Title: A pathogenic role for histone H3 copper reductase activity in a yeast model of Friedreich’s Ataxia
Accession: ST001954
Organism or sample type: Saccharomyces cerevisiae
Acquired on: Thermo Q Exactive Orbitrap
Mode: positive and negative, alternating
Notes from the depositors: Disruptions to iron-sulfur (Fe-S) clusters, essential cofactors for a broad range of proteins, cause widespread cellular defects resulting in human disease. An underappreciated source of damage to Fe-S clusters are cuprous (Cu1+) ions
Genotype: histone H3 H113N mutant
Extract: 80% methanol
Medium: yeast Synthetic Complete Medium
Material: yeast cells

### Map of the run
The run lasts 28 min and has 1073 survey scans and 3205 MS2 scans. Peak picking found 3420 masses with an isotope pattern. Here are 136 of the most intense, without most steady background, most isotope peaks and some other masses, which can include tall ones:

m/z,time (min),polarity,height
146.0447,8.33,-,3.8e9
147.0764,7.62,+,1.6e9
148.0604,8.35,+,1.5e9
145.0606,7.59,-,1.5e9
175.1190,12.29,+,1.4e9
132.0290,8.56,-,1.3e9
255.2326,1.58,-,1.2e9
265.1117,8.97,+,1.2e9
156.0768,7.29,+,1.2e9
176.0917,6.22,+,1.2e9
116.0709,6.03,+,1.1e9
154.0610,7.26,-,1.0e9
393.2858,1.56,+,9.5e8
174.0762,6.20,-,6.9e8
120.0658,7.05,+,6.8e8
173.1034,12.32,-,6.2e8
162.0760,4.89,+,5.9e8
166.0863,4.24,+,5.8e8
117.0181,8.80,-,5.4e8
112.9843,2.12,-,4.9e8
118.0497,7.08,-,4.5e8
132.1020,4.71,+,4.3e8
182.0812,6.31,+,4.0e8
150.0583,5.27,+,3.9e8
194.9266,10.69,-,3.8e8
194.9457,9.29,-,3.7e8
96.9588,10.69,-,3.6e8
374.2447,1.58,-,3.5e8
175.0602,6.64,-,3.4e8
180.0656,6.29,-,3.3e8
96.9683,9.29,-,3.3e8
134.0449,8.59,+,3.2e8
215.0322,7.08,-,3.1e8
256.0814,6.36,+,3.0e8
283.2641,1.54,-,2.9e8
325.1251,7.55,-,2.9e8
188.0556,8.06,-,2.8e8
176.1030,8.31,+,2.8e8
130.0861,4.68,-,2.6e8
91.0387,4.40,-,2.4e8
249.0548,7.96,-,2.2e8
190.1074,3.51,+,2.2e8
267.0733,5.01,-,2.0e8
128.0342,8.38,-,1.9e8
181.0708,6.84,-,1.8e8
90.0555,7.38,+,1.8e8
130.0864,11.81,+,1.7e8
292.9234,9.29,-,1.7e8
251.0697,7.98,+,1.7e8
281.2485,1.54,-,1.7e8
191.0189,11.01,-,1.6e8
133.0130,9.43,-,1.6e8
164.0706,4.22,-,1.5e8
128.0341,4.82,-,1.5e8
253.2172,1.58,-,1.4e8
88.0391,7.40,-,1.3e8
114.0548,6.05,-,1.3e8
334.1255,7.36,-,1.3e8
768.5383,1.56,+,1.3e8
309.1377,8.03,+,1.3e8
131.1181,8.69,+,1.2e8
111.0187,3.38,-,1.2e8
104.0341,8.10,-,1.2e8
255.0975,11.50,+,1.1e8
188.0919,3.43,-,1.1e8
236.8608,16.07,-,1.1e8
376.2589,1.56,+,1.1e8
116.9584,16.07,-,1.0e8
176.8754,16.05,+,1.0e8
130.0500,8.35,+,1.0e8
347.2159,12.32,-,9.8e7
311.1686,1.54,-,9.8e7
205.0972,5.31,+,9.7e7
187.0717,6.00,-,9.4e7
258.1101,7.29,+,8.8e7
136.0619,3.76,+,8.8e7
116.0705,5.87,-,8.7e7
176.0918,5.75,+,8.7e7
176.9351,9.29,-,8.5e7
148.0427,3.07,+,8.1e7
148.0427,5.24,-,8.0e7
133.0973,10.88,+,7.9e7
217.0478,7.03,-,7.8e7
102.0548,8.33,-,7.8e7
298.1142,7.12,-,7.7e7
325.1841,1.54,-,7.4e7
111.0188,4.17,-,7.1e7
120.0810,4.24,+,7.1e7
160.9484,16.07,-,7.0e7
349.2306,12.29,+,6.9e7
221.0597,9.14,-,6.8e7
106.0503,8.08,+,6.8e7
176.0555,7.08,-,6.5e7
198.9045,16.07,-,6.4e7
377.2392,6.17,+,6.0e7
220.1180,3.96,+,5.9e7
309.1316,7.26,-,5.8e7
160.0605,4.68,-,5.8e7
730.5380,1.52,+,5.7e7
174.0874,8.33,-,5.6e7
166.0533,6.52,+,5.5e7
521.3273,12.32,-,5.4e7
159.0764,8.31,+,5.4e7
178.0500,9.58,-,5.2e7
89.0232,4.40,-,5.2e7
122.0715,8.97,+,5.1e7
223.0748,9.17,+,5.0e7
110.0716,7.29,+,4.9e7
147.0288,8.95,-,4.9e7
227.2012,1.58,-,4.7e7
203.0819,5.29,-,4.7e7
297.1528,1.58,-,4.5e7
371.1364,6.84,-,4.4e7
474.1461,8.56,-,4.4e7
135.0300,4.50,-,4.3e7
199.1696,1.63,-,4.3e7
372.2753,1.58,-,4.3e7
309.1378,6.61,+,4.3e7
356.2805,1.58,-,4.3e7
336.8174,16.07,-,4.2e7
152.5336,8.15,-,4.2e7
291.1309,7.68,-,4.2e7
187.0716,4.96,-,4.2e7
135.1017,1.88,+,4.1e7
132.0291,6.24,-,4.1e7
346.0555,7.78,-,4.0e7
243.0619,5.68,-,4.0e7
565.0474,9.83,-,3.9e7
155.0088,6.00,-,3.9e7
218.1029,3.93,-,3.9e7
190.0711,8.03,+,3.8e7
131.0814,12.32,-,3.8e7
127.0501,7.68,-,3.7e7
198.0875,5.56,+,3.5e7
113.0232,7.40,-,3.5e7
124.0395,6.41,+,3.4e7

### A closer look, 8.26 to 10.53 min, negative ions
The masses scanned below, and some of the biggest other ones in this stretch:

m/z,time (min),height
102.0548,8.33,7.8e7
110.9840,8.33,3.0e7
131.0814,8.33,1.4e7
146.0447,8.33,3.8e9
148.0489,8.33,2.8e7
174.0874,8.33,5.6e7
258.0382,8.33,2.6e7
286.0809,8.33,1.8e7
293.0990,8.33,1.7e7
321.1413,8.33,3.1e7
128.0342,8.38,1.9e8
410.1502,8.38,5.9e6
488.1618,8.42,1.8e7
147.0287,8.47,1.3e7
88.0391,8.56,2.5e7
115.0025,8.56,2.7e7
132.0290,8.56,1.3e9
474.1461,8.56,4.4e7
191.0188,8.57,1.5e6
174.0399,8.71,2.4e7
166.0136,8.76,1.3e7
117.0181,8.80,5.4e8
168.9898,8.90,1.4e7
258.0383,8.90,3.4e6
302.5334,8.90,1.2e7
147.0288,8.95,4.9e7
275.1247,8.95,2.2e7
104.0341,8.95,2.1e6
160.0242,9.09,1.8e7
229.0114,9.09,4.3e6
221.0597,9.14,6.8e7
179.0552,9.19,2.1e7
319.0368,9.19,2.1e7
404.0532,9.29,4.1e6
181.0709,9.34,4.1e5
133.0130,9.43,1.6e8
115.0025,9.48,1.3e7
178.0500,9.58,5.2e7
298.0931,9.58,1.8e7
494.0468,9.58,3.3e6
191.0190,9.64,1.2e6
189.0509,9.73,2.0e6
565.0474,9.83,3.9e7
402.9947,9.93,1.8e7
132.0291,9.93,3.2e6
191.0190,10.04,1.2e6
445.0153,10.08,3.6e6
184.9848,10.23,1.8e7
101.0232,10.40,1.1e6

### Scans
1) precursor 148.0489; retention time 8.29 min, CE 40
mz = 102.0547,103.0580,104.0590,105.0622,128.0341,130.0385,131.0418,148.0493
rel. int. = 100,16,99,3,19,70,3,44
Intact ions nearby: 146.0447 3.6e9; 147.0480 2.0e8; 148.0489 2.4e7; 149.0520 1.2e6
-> Losses from the precursor: H2O to 130.0385, CO2 to 104.0590.

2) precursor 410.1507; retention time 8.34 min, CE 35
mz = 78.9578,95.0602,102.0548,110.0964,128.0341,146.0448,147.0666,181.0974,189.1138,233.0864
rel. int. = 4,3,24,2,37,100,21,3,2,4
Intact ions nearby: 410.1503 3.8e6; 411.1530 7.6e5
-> No annotation.

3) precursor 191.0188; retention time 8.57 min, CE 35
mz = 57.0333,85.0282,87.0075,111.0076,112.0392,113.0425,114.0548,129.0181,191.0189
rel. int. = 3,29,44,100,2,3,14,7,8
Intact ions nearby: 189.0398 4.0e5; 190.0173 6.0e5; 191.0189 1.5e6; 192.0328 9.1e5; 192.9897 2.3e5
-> Best ion formula, uncertain: C6H7O7-. The call may need more than this one scan.

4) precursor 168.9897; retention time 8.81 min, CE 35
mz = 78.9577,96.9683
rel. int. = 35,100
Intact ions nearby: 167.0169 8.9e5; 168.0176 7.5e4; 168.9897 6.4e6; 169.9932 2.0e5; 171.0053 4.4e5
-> [M-H]- of C3H7O6P, probably Dihydroxyacetone phosphate, O=C(CO)COP(=O)(O)O.

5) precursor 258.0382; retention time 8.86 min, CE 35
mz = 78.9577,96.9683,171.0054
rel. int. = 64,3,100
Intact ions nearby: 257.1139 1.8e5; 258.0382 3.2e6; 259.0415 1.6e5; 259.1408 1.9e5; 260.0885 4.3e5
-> Best ion formula, uncertain: C6H13NO8P-. The call may need more than this one scan.

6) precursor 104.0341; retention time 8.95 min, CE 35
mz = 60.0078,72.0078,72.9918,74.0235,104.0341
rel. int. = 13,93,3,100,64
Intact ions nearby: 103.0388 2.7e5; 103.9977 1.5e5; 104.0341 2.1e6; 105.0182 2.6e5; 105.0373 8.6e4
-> Losses from the precursor: CH2O to 74.0235, CH4O to 72.0078.

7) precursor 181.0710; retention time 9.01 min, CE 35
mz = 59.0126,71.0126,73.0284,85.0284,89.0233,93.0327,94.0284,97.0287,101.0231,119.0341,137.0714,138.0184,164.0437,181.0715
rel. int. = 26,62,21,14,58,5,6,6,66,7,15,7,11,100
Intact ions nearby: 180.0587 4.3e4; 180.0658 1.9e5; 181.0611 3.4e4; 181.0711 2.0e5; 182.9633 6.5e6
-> Best ion formula, uncertain: C6H13O6-. The call may need more than this one scan.

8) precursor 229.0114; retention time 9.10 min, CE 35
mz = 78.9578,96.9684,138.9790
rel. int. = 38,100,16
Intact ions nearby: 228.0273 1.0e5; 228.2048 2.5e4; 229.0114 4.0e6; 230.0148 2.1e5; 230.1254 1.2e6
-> Best ion formula, uncertain: C5H10O8P-. This ion alone may not settle the call.

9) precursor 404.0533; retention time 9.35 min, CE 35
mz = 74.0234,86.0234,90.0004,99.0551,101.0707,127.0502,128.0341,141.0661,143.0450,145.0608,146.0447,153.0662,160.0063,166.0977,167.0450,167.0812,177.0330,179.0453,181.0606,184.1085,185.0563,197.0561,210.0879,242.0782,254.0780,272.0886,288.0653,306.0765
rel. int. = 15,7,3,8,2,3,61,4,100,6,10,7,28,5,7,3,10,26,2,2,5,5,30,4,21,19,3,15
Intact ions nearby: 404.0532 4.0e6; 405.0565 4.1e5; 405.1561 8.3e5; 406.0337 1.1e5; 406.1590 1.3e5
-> Losses from the precursor: H3PO4 to 306.0765.

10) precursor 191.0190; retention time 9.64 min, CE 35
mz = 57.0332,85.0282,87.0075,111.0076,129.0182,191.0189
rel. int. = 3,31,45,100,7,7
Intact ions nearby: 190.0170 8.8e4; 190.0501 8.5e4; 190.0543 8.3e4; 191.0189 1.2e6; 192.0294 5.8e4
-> Best ion formula, uncertain: C6H7O7-. The call may need more than this one scan.

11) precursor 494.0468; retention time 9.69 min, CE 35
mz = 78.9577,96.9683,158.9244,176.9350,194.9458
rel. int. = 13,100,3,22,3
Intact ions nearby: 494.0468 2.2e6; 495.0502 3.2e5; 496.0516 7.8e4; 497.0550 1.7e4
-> Reads as inorganic or metal-containing ion.

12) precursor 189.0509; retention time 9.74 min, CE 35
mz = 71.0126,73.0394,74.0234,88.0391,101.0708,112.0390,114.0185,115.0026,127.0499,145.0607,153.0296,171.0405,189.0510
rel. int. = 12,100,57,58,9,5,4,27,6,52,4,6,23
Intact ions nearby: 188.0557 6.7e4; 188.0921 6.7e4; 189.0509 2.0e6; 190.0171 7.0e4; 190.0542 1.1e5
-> Losses from the precursor: CO2 to 145.0607. Fragments with one fitting formula: 171.0405 C6H7N2O4-.

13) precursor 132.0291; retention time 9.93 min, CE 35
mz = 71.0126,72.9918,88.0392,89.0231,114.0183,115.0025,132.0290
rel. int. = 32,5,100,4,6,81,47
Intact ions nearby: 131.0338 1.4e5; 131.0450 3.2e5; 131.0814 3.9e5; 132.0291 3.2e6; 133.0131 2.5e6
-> Losses from the precursor: NH3 to 115.0025, CO2 to 88.0392.

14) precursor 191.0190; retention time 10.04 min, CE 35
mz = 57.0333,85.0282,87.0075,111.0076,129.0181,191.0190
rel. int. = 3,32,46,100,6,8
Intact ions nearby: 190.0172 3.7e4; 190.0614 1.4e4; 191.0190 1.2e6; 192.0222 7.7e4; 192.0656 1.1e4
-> Best ion formula, uncertain: C6H7O7-. The call may need more than this one scan.

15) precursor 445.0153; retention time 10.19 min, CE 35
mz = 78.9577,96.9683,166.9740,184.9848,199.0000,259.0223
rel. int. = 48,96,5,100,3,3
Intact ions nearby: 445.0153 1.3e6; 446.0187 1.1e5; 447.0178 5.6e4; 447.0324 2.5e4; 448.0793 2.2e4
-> Reads as inorganic or metal-containing ion.

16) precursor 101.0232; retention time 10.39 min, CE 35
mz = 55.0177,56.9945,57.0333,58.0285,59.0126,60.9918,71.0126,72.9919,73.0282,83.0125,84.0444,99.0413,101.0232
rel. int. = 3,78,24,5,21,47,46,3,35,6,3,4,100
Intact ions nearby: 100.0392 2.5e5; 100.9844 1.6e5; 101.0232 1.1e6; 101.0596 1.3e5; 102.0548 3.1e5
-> Losses from the precursor: CO to 73.0282, CH2O to 71.0126, C2H2O to 59.0126, CO2 to 57.0333.

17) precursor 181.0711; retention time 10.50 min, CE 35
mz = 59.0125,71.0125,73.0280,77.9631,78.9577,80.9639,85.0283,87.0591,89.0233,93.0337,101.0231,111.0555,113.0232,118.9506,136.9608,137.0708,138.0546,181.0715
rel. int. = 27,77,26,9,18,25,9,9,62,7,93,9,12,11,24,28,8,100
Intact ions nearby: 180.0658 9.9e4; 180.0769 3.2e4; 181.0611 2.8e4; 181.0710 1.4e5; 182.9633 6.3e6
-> Best ion formula, uncertain: C6H13O6-. The call may need more than this one scan.

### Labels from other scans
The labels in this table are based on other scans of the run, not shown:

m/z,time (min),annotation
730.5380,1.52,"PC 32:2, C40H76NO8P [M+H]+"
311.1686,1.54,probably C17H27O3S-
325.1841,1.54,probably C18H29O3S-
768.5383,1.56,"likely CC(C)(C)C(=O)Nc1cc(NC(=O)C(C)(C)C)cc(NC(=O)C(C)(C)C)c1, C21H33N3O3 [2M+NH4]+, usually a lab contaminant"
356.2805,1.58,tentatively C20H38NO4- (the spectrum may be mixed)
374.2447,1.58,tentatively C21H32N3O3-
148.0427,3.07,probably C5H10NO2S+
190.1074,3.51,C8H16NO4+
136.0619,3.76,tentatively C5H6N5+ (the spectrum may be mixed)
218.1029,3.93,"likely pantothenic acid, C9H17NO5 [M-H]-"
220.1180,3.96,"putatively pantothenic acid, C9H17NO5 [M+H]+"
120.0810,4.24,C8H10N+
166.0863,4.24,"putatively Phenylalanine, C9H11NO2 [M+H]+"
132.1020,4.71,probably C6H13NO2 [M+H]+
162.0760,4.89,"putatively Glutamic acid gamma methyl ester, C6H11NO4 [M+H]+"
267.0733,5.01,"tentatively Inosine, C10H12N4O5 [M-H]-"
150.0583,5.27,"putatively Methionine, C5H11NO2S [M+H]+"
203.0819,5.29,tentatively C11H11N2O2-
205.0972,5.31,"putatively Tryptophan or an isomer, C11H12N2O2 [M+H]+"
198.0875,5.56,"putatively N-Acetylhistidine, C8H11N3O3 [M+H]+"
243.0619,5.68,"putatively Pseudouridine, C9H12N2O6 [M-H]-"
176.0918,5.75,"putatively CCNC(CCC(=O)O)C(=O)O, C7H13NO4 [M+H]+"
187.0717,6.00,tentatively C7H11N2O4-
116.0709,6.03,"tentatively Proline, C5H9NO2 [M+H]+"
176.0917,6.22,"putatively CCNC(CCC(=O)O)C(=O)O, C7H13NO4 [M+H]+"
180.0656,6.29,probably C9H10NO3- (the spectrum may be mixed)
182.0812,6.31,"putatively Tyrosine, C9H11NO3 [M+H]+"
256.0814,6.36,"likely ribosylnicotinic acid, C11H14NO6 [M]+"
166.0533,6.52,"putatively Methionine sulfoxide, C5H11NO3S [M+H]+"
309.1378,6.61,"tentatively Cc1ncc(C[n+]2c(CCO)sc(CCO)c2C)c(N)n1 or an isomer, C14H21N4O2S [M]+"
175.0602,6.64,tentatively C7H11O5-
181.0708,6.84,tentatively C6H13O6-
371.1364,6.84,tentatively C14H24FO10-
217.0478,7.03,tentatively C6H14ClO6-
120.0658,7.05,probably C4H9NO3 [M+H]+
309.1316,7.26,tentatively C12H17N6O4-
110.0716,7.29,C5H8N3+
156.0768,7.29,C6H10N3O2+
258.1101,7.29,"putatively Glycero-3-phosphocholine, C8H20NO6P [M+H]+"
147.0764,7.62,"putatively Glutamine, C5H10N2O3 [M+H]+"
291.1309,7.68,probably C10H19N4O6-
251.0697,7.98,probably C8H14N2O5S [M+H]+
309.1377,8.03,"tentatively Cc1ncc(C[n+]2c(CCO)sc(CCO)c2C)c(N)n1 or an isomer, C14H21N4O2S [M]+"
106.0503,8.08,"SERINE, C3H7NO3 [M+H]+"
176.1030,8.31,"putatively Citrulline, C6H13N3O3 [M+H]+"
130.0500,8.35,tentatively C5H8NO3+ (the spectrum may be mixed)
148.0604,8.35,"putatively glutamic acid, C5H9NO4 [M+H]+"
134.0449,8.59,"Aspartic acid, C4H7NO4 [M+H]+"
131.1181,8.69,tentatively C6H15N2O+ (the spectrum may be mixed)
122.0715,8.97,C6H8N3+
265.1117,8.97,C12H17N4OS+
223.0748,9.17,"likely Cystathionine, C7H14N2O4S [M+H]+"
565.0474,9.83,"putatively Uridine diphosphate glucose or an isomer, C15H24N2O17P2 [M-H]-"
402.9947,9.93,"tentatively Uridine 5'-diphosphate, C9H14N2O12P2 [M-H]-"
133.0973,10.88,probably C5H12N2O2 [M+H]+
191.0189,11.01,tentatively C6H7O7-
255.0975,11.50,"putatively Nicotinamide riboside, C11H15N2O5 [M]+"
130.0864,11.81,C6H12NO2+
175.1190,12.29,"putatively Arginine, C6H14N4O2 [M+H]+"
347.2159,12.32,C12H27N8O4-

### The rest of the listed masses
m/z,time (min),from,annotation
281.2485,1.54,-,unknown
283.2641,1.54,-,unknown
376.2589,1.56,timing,"probably [M+H]+ of the molecule that gives 768.5383 (C21H33N3O3), usually a lab contaminant"
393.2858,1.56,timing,"probably [M+NH4]+ of the molecule that gives 768.5383 (C21H33N3O3), usually a lab contaminant"
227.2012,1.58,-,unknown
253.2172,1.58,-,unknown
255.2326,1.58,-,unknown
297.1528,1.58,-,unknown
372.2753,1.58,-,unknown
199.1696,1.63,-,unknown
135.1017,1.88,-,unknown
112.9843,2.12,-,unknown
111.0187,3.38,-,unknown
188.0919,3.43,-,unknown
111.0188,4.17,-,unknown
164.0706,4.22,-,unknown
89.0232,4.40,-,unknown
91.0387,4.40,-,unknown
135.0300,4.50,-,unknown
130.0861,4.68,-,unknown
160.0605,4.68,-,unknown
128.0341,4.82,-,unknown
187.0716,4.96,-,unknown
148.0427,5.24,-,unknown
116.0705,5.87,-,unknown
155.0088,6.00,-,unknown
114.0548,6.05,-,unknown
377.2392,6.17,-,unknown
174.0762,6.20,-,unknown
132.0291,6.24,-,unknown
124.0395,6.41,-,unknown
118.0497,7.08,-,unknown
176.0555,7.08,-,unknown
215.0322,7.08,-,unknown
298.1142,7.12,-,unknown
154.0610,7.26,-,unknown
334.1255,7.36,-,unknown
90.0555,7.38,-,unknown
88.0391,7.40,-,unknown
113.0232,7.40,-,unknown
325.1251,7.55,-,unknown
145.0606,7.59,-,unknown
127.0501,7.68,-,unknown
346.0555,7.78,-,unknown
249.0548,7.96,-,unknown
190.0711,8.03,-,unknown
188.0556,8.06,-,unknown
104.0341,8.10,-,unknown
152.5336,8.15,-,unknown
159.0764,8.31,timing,probably [M+H-NH3]+ of the molecule that gives 176.1030 (putatively Citrulline)
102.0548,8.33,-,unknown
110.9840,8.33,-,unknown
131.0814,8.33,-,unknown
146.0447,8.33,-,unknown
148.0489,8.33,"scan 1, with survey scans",probably an isotope peak of 146.0447
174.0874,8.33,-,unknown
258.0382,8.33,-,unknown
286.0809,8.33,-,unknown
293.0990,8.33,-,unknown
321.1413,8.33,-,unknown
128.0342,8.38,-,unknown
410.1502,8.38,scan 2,unknown
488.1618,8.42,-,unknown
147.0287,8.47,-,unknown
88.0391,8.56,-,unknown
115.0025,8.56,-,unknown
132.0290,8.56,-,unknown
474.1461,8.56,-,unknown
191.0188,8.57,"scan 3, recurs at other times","tentatively C6H7O7- (perhaps background, or a peak's tail)"
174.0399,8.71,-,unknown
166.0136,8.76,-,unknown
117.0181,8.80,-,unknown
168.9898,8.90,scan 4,"likely Dihydroxyacetone phosphate, C3H7O6P [M-H]-"
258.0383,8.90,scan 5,tentatively C6H13NO8P-
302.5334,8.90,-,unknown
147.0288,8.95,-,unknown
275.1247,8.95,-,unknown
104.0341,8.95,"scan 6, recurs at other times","unknown (perhaps background, or a peak's tail)"
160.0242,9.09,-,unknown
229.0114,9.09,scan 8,tentatively C5H10O8P-
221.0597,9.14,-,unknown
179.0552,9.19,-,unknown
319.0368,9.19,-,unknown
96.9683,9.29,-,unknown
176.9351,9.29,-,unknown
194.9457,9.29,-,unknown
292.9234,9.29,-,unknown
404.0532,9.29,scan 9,unknown
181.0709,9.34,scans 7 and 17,tentatively C6H13O6-
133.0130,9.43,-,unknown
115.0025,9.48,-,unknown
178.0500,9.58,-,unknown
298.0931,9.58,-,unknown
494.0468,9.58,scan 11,probably an inorganic or metal-containing ion
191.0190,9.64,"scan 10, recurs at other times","tentatively C6H7O7- (perhaps background, or a peak's tail)"
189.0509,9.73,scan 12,unknown
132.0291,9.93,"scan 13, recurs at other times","unknown (perhaps background, or a peak's tail)"
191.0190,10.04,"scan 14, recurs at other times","tentatively C6H7O7- (perhaps background, or a peak's tail)"
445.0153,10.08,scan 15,probably an inorganic or metal-containing ion
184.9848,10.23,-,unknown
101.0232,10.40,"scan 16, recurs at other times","unknown (perhaps background, or a peak's tail)"
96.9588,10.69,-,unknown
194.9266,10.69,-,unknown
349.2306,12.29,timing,probably [2M+H]+ of the molecule that gives 175.1190 (putatively Arginine)
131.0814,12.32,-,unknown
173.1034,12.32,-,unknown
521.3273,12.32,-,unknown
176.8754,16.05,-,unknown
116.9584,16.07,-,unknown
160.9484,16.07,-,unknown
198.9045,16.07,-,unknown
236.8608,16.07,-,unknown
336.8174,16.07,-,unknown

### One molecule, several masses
- At 1.56 min, 3 masses probably come from one molecule, likely CC(C)(C)C(=O)Nc1cc(NC(=O)C(C)(C)C)cc(NC(=O)C(C)(C)C)c1 (C21H33N3O3), usually a lab contaminant: 768.5383 [2M+NH4]+, 376.2589 [M+H]+ and 393.2858 [M+NH4]+.
- At 8.31 min, 2 masses probably come from one molecule, putatively Citrulline (C6H13N3O3): 176.1030 [M+H]+ and 159.0764 [M+H-NH3]+.
- At 12.29 min, 2 masses probably come from one molecule, putatively Arginine (C6H14N4O2): 175.1190 [M+H]+ and 349.2306 [2M+H]+.